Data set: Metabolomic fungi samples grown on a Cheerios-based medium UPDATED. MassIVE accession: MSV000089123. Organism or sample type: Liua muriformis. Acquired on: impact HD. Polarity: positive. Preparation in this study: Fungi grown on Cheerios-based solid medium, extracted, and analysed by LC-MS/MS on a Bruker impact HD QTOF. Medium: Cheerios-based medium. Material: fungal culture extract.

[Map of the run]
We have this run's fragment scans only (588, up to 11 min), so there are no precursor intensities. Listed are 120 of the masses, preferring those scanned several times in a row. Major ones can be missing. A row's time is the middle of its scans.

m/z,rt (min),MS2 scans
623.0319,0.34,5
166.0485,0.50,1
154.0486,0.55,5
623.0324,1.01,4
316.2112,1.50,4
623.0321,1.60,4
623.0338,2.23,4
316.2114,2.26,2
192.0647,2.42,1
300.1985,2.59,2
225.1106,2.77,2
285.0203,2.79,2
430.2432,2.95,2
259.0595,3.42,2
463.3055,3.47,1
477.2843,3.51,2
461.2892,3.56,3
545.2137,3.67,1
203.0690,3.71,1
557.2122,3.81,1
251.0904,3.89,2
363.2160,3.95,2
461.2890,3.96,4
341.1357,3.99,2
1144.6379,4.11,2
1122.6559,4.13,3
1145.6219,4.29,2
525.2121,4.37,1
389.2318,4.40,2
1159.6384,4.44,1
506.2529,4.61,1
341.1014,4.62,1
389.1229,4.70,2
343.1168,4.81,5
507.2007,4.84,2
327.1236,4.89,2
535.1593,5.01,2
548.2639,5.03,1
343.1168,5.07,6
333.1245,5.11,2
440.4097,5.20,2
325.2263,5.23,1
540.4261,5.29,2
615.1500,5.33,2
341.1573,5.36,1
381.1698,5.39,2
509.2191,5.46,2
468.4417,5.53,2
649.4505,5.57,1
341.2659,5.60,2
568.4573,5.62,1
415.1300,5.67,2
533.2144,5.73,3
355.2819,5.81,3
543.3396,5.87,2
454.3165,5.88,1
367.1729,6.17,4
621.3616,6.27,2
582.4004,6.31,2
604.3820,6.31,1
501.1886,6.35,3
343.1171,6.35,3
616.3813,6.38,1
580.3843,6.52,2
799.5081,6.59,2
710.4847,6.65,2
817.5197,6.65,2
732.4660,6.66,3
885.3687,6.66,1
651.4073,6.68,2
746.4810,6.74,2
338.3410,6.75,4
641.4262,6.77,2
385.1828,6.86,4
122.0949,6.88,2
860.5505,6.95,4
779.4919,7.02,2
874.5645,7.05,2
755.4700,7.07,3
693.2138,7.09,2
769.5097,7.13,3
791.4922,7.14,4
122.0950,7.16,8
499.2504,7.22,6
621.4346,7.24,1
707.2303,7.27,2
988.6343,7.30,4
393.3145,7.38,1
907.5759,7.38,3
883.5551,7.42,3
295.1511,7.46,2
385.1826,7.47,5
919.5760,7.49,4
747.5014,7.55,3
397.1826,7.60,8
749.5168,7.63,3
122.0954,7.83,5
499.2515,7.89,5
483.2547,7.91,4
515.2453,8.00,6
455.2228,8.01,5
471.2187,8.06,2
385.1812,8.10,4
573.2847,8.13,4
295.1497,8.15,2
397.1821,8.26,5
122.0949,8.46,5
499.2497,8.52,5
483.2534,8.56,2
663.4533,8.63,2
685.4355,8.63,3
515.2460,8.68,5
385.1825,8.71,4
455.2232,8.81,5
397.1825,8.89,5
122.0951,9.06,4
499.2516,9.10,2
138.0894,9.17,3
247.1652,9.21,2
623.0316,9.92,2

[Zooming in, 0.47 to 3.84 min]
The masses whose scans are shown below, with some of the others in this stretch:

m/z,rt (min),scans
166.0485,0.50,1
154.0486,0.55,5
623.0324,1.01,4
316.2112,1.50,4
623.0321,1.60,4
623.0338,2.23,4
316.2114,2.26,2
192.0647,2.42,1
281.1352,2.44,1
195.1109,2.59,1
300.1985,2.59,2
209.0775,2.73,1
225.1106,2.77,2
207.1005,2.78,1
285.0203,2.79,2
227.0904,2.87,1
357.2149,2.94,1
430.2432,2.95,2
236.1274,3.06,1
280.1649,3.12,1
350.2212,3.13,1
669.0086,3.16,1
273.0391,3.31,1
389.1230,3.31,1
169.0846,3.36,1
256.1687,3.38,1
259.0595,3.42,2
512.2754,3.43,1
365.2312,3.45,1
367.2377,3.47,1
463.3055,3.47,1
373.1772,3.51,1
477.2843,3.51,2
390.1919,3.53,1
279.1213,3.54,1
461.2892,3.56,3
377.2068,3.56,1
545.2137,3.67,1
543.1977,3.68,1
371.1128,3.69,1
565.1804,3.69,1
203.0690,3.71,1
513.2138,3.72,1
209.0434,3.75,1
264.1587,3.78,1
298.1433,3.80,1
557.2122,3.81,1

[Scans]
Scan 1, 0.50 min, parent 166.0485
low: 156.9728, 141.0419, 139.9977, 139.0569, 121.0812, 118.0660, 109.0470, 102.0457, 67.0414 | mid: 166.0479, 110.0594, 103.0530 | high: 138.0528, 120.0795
Precursor loses CO to 138.0528. By mass alone: 110.0594 C6H8NO+, 103.0530 C8H7+.

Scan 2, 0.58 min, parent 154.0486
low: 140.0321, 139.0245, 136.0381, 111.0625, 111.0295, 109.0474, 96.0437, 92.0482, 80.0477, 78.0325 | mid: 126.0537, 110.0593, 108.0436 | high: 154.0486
Likely formula C7H7NO3 ([M+H]+, ion C7H8NO3+). Likely class: Pyridines and derivatives.
Assigned peaks:
- 78.0325: C5H4N+ (C2H4O3 lost)
- 92.0482: C6H6N+ (CH2O3 lost)
- 96.0437: C5H6NO+ (C2H2O2 lost)
- 108.0436: C6H6NO+ (CH2O2 lost)
- 110.0593: C6H8NO+ (CO2 lost)
- 126.0537: C6H8NO2+ (CO lost)
- 136.0381: C7H6NO2+ (H2O lost)
- 140.0321: C6H6NO3+ (CH2 lost)
- 154.0486: C7H8NO3+ precursor
Ranked candidates for C7H7NO3 [M+H]+:
- 1-Methyl-6-oxo-1,6-dihydropyridine-3-carboxylic acid, Cn1cc(C(=O)O)ccc1=O (0.19)
- other (0.81)

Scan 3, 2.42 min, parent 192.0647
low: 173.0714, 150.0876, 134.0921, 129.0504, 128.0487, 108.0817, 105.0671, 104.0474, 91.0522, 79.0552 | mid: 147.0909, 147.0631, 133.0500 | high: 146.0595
[M+H]+ of C10H9NO3, probably (2-oxo-2,3-dihydro-1H-indol-3-yl)acetic acid, O=C(O)CC1C(O)=Nc2ccccc21. This scan alone may not settle the call.
Assigned peaks:
- 128.0487: C9H6N+ (CH2O2 + H2O lost)
- 133.0500: C8H7NO+•
- 146.0595: C9H8NO+ (CH2O2 lost)
Ranked candidates for C10H9NO3 [M+H]+:
- (2-oxo-2,3-dihydro-1H-indol-3-yl)acetic acid, O=C(O)CC1C(O)=Nc2ccccc21 (0.79)
- other (0.21)

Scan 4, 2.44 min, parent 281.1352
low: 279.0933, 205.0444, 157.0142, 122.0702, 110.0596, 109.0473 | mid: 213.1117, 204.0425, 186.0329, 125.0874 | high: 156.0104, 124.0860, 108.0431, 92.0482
By mass alone: 122.0702 C6H8N3+, 110.0596 C6H8NO+, 92.0482 C6H6N+.

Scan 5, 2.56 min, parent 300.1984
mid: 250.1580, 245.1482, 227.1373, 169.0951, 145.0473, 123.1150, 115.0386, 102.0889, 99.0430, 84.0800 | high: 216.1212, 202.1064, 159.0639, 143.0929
By mass alone: 123.1150 C9H15+, 84.0800 C5H10N+.

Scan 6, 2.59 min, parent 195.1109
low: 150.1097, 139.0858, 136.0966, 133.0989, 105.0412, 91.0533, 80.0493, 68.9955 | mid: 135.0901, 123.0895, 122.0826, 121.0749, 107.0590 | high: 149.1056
Likely formula C10H14N2O2 ([M+H]+, ion C10H15N2O2+).
Assigned peaks:
- 68.9955: C3HO2+
- 80.0493: C5H6N+
- 91.0533: C7H7+
- 107.0590: C6H7N2+ (C4H8O2 lost)
- 121.0749: C7H9N2+ (C3H6O2 lost)
- 122.0826: C7H10N2+•
- 135.0901: C8H11N2+ (C2H4O2 lost)
- 139.0858: C7H11N2O+ (C3H4O lost)
- 149.1056: C9H13N2+ (CH2O2 lost)

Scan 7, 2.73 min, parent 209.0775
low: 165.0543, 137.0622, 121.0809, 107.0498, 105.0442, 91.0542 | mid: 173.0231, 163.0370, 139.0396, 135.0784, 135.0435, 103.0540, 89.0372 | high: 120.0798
By mass alone: 105.0442 C6H5N2+, 89.0372 C7H5+.

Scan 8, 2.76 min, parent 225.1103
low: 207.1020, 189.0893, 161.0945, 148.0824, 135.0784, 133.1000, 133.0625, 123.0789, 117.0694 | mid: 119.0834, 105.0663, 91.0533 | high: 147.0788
Likely formula C12H16O4 ([M+H]+, ion C12H17O4+).
Assigned peaks:
- 91.0533: C7H7+
- 117.0694: C9H9+
- 123.0789: C8H11O+
- 133.1000: C10H13+ (C2H4O4 lost)
- 135.0784: C9H11O+ (C3H6O3 lost)
- 147.0788: C10H11O+ (C2H6O3 lost)
- 161.0945: C11H13O+ (CH2O2 + H2O lost)
- 189.0893: C12H13O2+ (2 H2O lost)

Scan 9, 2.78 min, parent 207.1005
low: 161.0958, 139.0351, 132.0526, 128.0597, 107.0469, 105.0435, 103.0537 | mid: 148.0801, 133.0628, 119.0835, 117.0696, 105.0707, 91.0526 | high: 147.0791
Comes out with scan 8, and together they fit one molecule, C12H16O4, as [M+H]+ there and [M+H-H2O]+ here. So this ion is probably C12H15O3+.
Assigned peaks:
- 91.0526: C7H7+
- 103.0537: C8H7+
- 117.0696: C9H9+ (C3H6O3 lost)
- 119.0835: C9H11+ (C3H4O3 lost)
- 133.0628: C9H9O+ (C3H6O2 lost)
- 147.0791: C10H11O+ (C2H4O2 lost)

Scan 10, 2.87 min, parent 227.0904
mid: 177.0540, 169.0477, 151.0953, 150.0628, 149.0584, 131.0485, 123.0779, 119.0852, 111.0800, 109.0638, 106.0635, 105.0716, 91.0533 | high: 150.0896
The ion is C11H15O5+. This scan alone may not settle the call.

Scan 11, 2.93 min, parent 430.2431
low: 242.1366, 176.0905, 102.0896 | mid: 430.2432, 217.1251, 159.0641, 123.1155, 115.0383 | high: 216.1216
[M+H]+ of C21H35NO8, probably COC(=O)CCC(=O)OCCN1C(C)(C)CC(OC(=O)CCC(=O)OC)CC1(C)C. Likely class: Carboxylic acids and derivatives.
Assigned peaks:
- 102.0896: C5H12NO+
- 115.0383: C5H7O3+ (piece *C(=O)CCC(=O)OC)
- 123.1155: C9H15+
- 159.0641: C7H11O4+ (piece *CCOC(=O)CCC(=O)OC)
- 176.0905: C7H14NO4+
- 216.1216: C10H18NO4+
- 242.1366: C12H20NO4+
- 430.2432: C21H36NO8+ precursor
Ranked candidates for C21H35NO8 [M+H]+:
- COC(=O)CCC(=O)OCCN1C(C)(C)CC(OC(=O)CCC(=O)OC)CC1(C)C (0.78)
- other (0.22)

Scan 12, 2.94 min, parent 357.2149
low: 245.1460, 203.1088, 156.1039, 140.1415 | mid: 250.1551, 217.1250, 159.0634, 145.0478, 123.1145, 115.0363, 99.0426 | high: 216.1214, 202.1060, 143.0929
Probably not a sample metabolite as such: magnesium adduct ion, MgC17H34N2O2Cl+.

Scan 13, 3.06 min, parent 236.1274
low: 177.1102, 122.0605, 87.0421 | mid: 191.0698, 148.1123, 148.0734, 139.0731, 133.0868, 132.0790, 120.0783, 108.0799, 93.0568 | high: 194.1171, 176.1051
The ion is C13H18NO3+.
Assigned peaks:
- 93.0568: C6H7N+•
- 108.0799: C7H10N+
- 132.0790: C9H10N+
- 139.0731: C8H11O2+ (C5H7NO lost)
- 148.0734: C9H10NO+ (C4H8O2 lost)
- 176.1051: C11H14NO+ (C2H4O2 lost)

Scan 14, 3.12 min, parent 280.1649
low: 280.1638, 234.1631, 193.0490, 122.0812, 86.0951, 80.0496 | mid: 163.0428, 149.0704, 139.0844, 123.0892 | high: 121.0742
By mass alone: 121.0742 C7H9N2+, 86.0951 C5H12N+.

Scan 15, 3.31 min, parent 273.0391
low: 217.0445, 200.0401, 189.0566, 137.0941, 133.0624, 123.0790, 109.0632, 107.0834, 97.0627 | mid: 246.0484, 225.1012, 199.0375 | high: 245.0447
Likely formula C14H8O6 ([M+H]+, ion C14H9O6+).

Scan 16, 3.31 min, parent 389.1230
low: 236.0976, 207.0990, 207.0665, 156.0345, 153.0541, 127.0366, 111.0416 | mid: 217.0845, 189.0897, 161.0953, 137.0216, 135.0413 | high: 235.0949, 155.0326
Best ion formula, uncertain: C20H21O8+.
Assigned peaks:
- 137.0216: C7H5O3+
- 153.0541: C8H9O3+
- 155.0326: C7H7O4+
- 161.0953: C11H13O+
- 189.0897: C12H13O2+
- 207.0990: C12H15O3+
- 217.0845: C13H13O3+
- 235.0949: C13H15O4+

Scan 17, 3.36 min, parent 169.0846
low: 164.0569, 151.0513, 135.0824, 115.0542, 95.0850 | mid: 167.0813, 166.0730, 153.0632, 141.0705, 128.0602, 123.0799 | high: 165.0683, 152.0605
Best ion formula, uncertain: C9H13O3+. May be an in-source fragment. Some main peaks are unassigned, so the spectrum may be mixed.

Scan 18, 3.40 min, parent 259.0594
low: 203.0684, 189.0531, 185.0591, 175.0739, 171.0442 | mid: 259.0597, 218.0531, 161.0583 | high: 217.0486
The ion is C14H11O5+.
Assigned peaks:
- 161.0583: C10H9O2+ (C4H2O3 lost)
- 175.0739: C11H11O2+ (C3O3 lost)
- 189.0531: C11H9O3+ (C3H2O2 lost)
- 203.0684: C12H11O3+ (C2O2 lost)
- 217.0486: C12H9O4+ (C2H2O lost)
- 259.0597: C14H11O5+ precursor

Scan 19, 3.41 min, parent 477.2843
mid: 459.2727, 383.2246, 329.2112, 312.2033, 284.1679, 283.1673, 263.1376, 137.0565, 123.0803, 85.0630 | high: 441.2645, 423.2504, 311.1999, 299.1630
The ion is C27H41O7+. This scan alone may not settle the call.

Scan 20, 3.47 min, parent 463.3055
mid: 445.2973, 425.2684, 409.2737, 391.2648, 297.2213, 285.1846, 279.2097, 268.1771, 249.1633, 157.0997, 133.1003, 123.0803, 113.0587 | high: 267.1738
The ion is C27H43O6+. This scan alone may not settle the call.

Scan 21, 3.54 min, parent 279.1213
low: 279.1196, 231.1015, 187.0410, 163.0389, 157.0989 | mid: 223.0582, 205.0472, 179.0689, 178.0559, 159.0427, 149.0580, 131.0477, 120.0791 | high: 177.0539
Precursor loses C4H8 to 223.0582. By mass alone: 157.0989 C12H13+, 120.0791 C8H10N+.

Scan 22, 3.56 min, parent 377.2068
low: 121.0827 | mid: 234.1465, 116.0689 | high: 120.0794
Likely formula C20H28N2O5 ([M+H]+, ion C20H29N2O5+). Likely class: Carboxylic acids and derivatives.
Assigned peaks:
- 116.0689: C5H10NO2+
- 120.0794: C8H10N+
- 234.1465: C14H20NO2+

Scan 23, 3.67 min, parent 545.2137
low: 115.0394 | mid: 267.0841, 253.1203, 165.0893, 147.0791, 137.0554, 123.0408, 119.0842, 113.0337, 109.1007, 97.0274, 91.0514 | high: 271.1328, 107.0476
By mass alone: 119.0842 C9H11+, 113.0337 C4H5N2O2+, 109.1007 C8H13+, 97.0274 C5H5O2+.

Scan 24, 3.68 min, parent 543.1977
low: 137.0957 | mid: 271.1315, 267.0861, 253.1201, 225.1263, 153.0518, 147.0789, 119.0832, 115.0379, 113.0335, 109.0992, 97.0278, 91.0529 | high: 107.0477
By mass alone: 115.0379 C5H7O3+, 113.0335 C4H5N2O2+, 97.0278 C5H5O2+, 91.0529 C7H7+.

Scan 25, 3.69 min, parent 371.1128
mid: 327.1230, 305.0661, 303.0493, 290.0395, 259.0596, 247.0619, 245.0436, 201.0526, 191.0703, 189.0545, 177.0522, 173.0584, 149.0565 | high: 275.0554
Best ion formula, uncertain: C20H19O7+. This scan alone may not settle the call.

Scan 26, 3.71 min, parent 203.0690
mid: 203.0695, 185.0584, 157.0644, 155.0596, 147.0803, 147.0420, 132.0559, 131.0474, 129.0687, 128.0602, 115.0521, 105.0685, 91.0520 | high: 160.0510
Best ion formula, uncertain: C12H11O3+. This ion alone may not settle the call.
Assigned peaks:
- 105.0685: C8H9+ (C4H2O3 lost)
- 128.0602: C10H8+•
- 129.0687: C10H9+ (C2H2O3 lost)
- 131.0474: C9H7O+ (C3H4O2 lost)
- 132.0559: C9H8O+•
- 147.0420: C9H7O2+ (C3H4O lost)
- 160.0510: C10H8O2+•
- 185.0584: C12H9O2+ (H2O lost)
- 203.0695: C12H11O3+ precursor

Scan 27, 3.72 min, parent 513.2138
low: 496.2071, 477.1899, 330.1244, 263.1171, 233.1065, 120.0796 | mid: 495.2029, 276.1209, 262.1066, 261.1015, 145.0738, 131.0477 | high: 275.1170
Best ion formula, uncertain: C28H33O9+. This scan alone may not settle the call. Some main peaks are unassigned, so the spectrum may be mixed.

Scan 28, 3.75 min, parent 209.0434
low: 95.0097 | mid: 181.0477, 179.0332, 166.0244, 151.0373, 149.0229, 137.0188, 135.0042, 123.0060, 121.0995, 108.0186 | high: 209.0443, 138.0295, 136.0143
Formula candidates: C10H9O5+ 0.76. Assuming C10H9O5+: fragment formulas: 181.0477 C9H9O4+, 179.0332 C9H7O4+, 151.0373 C8H7O3+, 149.0229 C8H5O3+. Precursor loses CO to 181.0477.

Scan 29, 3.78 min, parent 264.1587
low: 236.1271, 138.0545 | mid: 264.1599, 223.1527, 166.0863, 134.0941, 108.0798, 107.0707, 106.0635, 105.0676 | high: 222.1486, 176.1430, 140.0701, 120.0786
Likely formula C15H21NO3 ([M+H]+, ion C15H22NO3+).

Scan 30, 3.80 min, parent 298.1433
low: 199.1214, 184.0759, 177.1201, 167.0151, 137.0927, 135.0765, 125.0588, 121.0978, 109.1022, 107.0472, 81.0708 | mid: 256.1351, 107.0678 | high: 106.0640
Likely formula C18H19NO3 ([M+H]+, ion C18H20NO3+).
Assigned peaks:
- 106.0640: C7H8N+
- 107.0472: C7H7O+
- 125.0588: C7H9O2+

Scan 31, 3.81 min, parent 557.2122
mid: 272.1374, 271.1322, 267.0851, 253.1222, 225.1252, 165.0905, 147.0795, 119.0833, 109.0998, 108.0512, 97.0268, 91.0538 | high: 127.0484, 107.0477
By mass alone: 127.0484 C5H7N2O2+, 109.0998 C8H13+, 91.0538 C7H7+.

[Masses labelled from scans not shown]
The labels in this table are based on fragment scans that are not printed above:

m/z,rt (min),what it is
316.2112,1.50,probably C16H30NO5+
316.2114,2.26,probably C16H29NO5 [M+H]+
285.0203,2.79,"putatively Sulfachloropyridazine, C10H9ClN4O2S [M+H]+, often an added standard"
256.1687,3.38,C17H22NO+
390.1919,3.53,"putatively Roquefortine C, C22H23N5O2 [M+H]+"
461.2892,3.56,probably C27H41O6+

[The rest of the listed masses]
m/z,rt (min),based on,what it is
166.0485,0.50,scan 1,unknown
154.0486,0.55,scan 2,probably C7H7NO3 [M+H]+
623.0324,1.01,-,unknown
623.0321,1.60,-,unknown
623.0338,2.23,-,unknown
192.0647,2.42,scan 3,"likely (2-oxo-2,3-dihydro-1H-indol-3-yl)acetic acid, C10H9NO3 [M+H]+"
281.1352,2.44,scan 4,unknown
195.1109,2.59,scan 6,probably C10H14N2O2 [M+H]+
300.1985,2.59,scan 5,unknown
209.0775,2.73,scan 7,unknown
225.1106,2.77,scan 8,probably C12H16O4 [M+H]+
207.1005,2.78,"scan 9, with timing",probably [M+H-H2O]+ of the molecule that gives 225.1106 (C12H16O4)
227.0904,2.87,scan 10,probably C11H15O5+
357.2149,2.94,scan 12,probably a magnesium adduct ion
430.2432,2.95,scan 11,"likely COC(=O)CCC(=O)OCCN1C(C)(C)CC(OC(=O)CCC(=O)OC)CC1(C)C, C21H35NO8 [M+H]+, usually a lab contaminant"
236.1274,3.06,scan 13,C13H18NO3+
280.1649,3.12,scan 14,unknown
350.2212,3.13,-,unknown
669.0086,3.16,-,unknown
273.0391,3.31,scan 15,probably C14H8O6 [M+H]+
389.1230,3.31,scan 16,tentatively C20H21O8+
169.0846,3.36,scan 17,tentatively C9H13O3+ (the spectrum may be mixed)
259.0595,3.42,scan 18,C14H11O5+
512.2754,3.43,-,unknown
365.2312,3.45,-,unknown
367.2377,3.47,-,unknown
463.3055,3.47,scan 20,probably C27H43O6+
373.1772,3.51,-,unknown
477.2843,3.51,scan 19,probably C27H41O7+
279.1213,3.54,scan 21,unknown
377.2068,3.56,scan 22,probably C20H28N2O5 [M+H]+
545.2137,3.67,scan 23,unknown
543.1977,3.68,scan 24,unknown
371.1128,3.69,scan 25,tentatively C20H19O7+
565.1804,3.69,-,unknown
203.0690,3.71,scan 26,tentatively C12H11O3+
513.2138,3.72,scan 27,tentatively C28H33O9+ (the spectrum may be mixed)
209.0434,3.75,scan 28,unknown
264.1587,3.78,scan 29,probably C15H21NO3 [M+H]+
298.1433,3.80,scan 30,probably C18H19NO3 [M+H]+
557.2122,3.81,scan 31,unknown

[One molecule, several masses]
- At 2.77 min, 2 masses probably come from one molecule, C12H16O4: 225.1106 [M+H]+ and 207.1005 [M+H-H2O]+.